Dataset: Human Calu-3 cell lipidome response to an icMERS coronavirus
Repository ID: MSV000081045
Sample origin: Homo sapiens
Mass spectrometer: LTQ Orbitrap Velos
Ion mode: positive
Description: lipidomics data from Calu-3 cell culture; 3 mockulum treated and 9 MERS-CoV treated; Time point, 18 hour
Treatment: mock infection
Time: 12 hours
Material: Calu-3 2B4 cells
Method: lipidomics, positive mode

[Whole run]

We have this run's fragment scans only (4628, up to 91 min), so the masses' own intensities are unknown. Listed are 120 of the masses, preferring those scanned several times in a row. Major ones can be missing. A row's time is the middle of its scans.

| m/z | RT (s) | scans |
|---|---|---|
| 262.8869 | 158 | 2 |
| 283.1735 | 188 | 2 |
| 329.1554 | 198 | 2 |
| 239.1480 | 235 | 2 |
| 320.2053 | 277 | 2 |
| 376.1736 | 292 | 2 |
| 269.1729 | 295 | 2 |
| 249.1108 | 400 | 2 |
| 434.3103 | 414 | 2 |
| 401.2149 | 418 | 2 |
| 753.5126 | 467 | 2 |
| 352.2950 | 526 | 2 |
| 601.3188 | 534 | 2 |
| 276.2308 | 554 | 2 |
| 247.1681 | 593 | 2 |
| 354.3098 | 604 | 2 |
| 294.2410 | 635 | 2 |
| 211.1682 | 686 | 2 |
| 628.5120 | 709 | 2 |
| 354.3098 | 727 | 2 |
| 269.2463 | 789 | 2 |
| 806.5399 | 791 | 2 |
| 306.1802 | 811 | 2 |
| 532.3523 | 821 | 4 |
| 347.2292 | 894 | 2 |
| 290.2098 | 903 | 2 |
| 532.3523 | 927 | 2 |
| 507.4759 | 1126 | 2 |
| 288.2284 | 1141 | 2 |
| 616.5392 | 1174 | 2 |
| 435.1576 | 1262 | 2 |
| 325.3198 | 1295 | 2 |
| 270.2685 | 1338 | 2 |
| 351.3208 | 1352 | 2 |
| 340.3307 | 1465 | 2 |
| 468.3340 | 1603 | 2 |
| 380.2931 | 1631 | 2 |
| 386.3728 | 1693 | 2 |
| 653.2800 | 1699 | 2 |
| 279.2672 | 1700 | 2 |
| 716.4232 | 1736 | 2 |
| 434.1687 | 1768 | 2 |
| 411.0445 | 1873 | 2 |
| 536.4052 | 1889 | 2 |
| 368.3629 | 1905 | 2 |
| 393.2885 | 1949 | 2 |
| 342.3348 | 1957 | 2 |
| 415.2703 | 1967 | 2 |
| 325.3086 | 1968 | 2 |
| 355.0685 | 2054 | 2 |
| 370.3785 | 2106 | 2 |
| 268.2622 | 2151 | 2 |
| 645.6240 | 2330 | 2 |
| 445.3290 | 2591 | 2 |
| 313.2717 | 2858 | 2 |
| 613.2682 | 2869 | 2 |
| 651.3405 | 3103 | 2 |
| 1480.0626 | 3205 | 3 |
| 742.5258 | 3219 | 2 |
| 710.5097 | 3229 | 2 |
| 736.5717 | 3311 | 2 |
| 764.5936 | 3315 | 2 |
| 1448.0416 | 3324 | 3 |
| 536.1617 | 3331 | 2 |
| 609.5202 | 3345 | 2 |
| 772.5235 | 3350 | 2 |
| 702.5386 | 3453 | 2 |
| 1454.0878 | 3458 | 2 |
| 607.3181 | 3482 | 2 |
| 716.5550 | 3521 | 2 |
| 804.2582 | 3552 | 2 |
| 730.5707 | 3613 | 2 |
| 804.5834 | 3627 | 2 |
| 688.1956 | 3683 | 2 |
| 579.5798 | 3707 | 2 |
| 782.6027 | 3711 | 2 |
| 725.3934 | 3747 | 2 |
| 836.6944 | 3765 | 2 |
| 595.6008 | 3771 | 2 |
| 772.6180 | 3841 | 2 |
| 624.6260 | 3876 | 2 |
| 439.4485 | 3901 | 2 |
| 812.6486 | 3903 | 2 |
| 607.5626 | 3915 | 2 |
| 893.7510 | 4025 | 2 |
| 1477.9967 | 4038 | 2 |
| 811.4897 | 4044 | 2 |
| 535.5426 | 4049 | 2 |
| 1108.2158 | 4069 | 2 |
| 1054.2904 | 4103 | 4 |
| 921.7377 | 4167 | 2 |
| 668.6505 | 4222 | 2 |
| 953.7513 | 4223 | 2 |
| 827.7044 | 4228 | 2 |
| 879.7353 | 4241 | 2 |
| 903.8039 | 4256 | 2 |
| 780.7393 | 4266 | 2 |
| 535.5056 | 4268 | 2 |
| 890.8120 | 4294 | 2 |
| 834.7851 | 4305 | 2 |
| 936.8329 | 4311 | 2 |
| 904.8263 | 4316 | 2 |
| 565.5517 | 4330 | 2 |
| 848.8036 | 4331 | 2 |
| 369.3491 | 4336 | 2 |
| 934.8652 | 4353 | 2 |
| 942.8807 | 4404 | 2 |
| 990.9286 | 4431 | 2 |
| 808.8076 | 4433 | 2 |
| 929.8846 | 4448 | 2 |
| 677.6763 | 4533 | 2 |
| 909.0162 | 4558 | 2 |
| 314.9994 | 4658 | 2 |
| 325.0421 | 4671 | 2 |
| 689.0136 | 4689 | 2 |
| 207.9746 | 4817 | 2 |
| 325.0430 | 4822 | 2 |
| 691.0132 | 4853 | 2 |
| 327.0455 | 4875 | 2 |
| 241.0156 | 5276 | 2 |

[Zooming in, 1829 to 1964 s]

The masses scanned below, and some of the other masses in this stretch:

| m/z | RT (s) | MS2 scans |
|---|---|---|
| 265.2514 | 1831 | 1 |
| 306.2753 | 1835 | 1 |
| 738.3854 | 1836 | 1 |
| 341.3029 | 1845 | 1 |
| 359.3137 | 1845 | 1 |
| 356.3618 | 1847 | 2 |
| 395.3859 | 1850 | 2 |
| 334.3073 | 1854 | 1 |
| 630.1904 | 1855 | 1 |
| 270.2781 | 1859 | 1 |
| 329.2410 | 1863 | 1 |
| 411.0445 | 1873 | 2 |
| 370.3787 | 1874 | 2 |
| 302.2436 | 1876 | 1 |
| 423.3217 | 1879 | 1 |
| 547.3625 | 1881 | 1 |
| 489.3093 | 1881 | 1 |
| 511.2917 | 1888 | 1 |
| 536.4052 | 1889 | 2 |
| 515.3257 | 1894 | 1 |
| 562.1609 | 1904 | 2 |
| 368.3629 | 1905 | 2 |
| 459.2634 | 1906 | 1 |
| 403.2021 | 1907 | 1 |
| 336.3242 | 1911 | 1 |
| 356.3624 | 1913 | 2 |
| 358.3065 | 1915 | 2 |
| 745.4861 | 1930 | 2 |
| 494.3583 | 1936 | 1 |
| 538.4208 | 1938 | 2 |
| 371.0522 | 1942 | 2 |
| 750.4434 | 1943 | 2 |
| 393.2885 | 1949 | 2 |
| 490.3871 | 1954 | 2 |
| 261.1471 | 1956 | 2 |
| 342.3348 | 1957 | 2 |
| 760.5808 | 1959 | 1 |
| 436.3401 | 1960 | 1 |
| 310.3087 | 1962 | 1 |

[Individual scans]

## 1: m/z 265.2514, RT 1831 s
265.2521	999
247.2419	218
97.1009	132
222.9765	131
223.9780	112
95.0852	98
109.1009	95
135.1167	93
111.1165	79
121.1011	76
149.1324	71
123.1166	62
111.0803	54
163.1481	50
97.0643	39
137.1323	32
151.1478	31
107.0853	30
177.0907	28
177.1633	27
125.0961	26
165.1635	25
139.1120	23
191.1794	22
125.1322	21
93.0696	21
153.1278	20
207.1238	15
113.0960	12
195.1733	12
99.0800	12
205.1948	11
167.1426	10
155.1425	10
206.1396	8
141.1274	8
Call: Ion formula C18H33O+; adduct and structure open. Estimated probability 1.00. Class: Fatty Acyls.
Peak assignments:
93.0696 = C7H9+
95.0852 = C7H11+
97.0643 = C6H9O+
97.1009 = C7H13+
99.0800 = C6H11O+
107.0853 = C8H11+
109.1009 = C8H13+
111.0803 = C7H11O+
111.1165 = C8H15+
113.0960 = C7H13O+
121.1011 = C9H13+
123.1166 = C9H15+
125.0961 = C8H13O+
125.1322 = C9H17+
135.1167 = C10H15+
137.1323 = C10H17+
139.1120 = C9H15O+
149.1324 = C11H17+
151.1478 = C11H19+
153.1278 = C10H17O+
155.1425 = C10H19O+
163.1481 = C12H19+
165.1635 = C12H21+
167.1426 = C11H19O+
177.1633 = C13H21+
191.1794 = C14H23+
195.1733 = C13H23O+
205.1948 = C15H25+
247.2419 = C18H31+
265.2521 = C18H33O+ (precursor)

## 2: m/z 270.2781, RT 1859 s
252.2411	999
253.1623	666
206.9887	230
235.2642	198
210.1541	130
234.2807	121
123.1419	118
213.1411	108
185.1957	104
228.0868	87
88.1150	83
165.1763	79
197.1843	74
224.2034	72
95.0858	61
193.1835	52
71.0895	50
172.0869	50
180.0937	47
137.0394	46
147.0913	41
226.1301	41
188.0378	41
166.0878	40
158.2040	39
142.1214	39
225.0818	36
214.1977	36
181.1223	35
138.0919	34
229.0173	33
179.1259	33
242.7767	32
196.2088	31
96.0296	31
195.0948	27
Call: Tentative composition C17H36NO+. A better scan would help confirm this. Much of the strong signal is not assigned to this ion.

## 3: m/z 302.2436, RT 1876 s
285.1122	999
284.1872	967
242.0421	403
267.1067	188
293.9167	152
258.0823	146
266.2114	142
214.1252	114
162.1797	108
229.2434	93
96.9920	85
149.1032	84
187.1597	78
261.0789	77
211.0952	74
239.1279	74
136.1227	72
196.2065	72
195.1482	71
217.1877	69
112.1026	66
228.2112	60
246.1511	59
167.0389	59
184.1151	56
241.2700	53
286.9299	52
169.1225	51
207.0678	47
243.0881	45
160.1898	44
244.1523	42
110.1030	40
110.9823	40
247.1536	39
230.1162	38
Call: Ion formula C18H33NNaO+; adduct and structure open. This ion alone may not settle the call. Much of the strong signal is not assigned to this ion.

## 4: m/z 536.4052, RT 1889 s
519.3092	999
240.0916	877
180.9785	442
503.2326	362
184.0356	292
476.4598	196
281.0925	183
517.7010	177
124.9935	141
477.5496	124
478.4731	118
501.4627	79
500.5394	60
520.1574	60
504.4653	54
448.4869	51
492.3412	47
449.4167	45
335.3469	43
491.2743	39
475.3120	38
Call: Ion formula C28H59NO6P+; adduct and structure open. A better scan would help confirm this.

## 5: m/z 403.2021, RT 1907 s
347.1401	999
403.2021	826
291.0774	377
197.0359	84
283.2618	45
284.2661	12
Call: Tentative composition C23H32O4P+. Estimated probability 0.60.
Structure candidates for C23H31O4P [M+H]+, most likely first:
Cc1cc2c(c(C(C)(C)C)c1)OP(=O)(O)Oc1c(cc(C)cc1C(C)(C)C)C2: 0.27
not listed: 0.73
Peak assignments:
197.0359 = C9H10O3P+
291.0774 = C15H16O4P+
347.1401 = C19H24O4P+
403.2021 = C23H32O4P+ (precursor)

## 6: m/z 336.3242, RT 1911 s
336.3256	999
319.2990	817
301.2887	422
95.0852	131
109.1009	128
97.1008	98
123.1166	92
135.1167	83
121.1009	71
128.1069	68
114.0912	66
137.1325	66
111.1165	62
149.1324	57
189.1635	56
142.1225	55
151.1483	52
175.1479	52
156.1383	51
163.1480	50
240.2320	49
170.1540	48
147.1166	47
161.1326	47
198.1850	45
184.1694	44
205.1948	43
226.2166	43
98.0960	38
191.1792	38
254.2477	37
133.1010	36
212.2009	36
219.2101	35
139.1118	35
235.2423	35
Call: Ion formula C22H42NO+; adduct and structure open. Estimated probability 0.99.
Peak assignments:
95.0852 = C7H11+
97.1008 = C7H13+
98.0960 = C6H12N+
109.1009 = C8H13+
111.1165 = C8H15+
114.0912 = C6H12NO+
121.1009 = C9H13+
123.1166 = C9H15+
128.1069 = C7H14NO+
133.1010 = C10H13+
135.1167 = C10H15+
137.1325 = C10H17+
139.1118 = C9H15O+
142.1225 = C8H16NO+
147.1166 = C11H15+
149.1324 = C11H17+
151.1483 = C11H19+
156.1383 = C9H18NO+
161.1326 = C12H17+
163.1480 = C12H19+
170.1540 = C10H20NO+
175.1479 = C13H19+
184.1694 = C11H22NO+
191.1792 = C14H23+
198.1850 = C12H24NO+
205.1948 = C15H25+
212.2009 = C13H26NO+
219.2101 = C16H27+
226.2166 = C14H28NO+
235.2423 = C17H31+
240.2320 = C15H30NO+
254.2477 = C16H32NO+
301.2887 = C22H37+
319.2990 = C22H39O+
336.3256 = C22H42NO+ (precursor)

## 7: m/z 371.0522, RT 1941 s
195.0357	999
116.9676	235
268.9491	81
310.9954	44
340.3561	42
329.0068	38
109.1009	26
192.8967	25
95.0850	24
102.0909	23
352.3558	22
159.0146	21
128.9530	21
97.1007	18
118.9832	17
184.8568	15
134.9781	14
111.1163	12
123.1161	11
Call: Likely metal adduct ion. Estimated probability 0.78.

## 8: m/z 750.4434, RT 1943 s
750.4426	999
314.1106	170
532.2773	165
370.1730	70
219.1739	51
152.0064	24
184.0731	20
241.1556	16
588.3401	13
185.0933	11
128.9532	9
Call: Likely formula C44H61N3O6 ([M+Na]+, ion C44H61N3NaO6+). Estimated probability 0.86.
Structure candidates for C44H61N3O6 [M+Na]+, most likely first:
CC(C)(C)c1cc(Cn2c(=O)n(Cc3cc(C(C)(C)C)c(O)c(C(C)(C)C)c3)c(=O)n(Cc3cc(C(C)(C)C)c(O)c(C(C)(C)C)c3)c2=O)ccc1O: 0.24
CCCCc1cc(O)ccc1Cn1c(=O)n(Cc2cc(CCCC)c(O)c(CCCC)c2)c(=O)n(Cc2cc(CCCC)c(O)c(CCCC)c2)c1=O: 0.03
not listed: 0.73
Peak assignments:
152.0064 = C3H3N3NaO3+
185.0933 = C11H14NaO+
219.1739 = C15H23O+
241.1556 = C15H22NaO+
314.1106 = C14H17N3NaO4+
370.1730 = C18H25N3NaO4+
532.2773 = C29H39N3NaO5+
750.4426 = C44H61N3NaO6+ (precursor)

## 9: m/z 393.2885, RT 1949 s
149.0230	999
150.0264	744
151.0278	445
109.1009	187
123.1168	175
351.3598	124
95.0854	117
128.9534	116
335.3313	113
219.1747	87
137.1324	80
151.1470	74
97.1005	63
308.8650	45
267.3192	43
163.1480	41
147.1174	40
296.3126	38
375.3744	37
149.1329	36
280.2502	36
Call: Fragments with one fitting formula: 137.1324 C10H17+, 123.1168 C9H15+, 109.1009 C8H13+, 97.1005 C7H13+, 95.0854 C7H11+. No formula scored well. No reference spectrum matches.

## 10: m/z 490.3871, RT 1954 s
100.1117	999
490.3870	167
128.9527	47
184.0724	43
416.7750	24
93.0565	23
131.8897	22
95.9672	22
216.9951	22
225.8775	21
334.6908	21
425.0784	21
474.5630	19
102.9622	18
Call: Tentative composition C30H52NO4+. A better scan would help confirm this. Estimated probability 0.89.
Peak assignments:
100.1117 = C6H14N+
490.3870 = C30H52NO4+ (precursor)

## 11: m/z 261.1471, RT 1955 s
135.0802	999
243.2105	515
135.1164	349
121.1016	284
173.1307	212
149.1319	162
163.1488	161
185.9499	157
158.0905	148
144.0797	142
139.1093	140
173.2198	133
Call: Tentative composition C16H21O3+. A better scan would help confirm this. Estimated probability 0.80.
Peak assignments:
121.1016 = C9H13+
135.0802 = C9H11O+
135.1164 = C10H15+
149.1319 = C11H17+
163.1488 = C12H19+

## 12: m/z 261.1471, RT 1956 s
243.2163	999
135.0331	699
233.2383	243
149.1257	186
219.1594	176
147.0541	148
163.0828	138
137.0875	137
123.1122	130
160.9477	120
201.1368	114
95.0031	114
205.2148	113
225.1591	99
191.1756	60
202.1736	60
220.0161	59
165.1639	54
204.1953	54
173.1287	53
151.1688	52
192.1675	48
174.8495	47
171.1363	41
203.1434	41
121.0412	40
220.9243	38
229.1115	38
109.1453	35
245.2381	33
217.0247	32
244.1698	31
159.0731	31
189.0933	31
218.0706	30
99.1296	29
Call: Ion formula C16H21O3+; adduct and structure open. A better scan would help confirm this. Much of the strong signal is not assigned to this ion.

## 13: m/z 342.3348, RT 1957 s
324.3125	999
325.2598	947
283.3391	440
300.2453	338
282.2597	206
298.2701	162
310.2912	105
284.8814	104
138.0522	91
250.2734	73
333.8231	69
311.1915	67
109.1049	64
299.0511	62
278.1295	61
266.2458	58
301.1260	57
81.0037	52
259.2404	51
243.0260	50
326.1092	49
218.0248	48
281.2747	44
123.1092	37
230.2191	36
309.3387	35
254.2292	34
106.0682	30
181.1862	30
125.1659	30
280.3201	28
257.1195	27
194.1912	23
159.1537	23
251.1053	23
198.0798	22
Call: Tentative composition C21H44NO2+. Much of the strong signal is not assigned to this ion.

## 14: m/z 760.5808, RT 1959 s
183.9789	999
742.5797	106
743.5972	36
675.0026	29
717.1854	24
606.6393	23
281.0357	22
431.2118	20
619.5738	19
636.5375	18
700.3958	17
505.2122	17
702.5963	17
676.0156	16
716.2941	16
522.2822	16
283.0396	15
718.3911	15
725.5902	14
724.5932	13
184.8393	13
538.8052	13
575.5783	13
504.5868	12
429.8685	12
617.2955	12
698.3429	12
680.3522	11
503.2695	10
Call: Ion formula C42H83NO8P+; adduct and structure open. Estimated probability 0.97. Class: Glycerophospholipids.

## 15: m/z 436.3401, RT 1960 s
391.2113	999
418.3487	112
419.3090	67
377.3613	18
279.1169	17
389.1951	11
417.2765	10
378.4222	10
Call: Tentative composition C26H46NO4+. A better scan would help confirm this. Much of the strong signal is not assigned to this ion.

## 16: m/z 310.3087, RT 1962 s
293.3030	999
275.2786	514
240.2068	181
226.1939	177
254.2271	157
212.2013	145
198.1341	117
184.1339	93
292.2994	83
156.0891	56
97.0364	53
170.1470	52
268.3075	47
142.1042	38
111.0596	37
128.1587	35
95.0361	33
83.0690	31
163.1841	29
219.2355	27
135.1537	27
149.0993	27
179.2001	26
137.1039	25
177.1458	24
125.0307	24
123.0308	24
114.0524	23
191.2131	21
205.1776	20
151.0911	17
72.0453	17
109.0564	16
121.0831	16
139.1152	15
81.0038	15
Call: Tentative composition C20H40NO+. Much of the strong signal is not assigned to this ion.

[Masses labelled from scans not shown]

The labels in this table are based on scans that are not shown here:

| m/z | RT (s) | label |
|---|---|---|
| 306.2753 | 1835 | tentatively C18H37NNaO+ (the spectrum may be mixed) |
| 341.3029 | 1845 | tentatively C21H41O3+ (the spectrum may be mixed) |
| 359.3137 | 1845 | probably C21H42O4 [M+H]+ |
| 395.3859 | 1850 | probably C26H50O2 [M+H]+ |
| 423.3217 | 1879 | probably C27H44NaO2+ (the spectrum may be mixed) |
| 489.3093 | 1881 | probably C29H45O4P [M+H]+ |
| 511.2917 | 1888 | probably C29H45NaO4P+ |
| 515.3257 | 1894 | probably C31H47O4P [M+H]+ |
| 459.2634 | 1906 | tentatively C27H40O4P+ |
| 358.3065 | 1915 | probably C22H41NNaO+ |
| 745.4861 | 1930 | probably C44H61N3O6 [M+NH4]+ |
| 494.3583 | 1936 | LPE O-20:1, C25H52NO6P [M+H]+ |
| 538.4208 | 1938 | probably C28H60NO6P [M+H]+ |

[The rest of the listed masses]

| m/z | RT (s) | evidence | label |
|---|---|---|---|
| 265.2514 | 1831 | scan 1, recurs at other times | C18H33O+ (perhaps background, or a peak's tail) |
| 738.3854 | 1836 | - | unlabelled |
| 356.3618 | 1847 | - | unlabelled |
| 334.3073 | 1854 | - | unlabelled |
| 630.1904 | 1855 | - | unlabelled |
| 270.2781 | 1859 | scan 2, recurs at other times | tentatively C17H36NO+ (the spectrum may be mixed) (perhaps background, or a peak's tail) |
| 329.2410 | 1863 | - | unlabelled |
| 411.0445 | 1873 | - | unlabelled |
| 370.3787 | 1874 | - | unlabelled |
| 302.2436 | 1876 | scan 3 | probably C18H33NNaO+ (the spectrum may be mixed) |
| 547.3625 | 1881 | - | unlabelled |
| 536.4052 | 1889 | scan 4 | probably C28H59NO6P+ |
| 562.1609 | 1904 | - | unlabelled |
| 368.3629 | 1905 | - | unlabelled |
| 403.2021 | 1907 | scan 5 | tentatively C23H32O4P+ |
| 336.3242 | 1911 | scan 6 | C22H42NO+ |
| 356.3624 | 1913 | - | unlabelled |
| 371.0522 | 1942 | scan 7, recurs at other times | probably a metal adduct ion (perhaps background, or a peak's tail) |
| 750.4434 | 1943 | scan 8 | probably C44H61N3O6 [M+Na]+ |
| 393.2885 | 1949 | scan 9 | unlabelled |
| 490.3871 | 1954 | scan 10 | tentatively C30H52NO4+ |
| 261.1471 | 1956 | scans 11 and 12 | tentatively C16H21O3+ |
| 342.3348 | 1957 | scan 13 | tentatively C21H44NO2+ (the spectrum may be mixed) |
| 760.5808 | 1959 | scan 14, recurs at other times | C42H83NO8P+ (perhaps background, or a peak's tail) |
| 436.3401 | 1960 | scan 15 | tentatively C26H46NO4+ (the spectrum may be mixed) |
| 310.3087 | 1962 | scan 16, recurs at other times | tentatively C20H40NO+ (the spectrum may be mixed) (perhaps background, or a peak's tail) |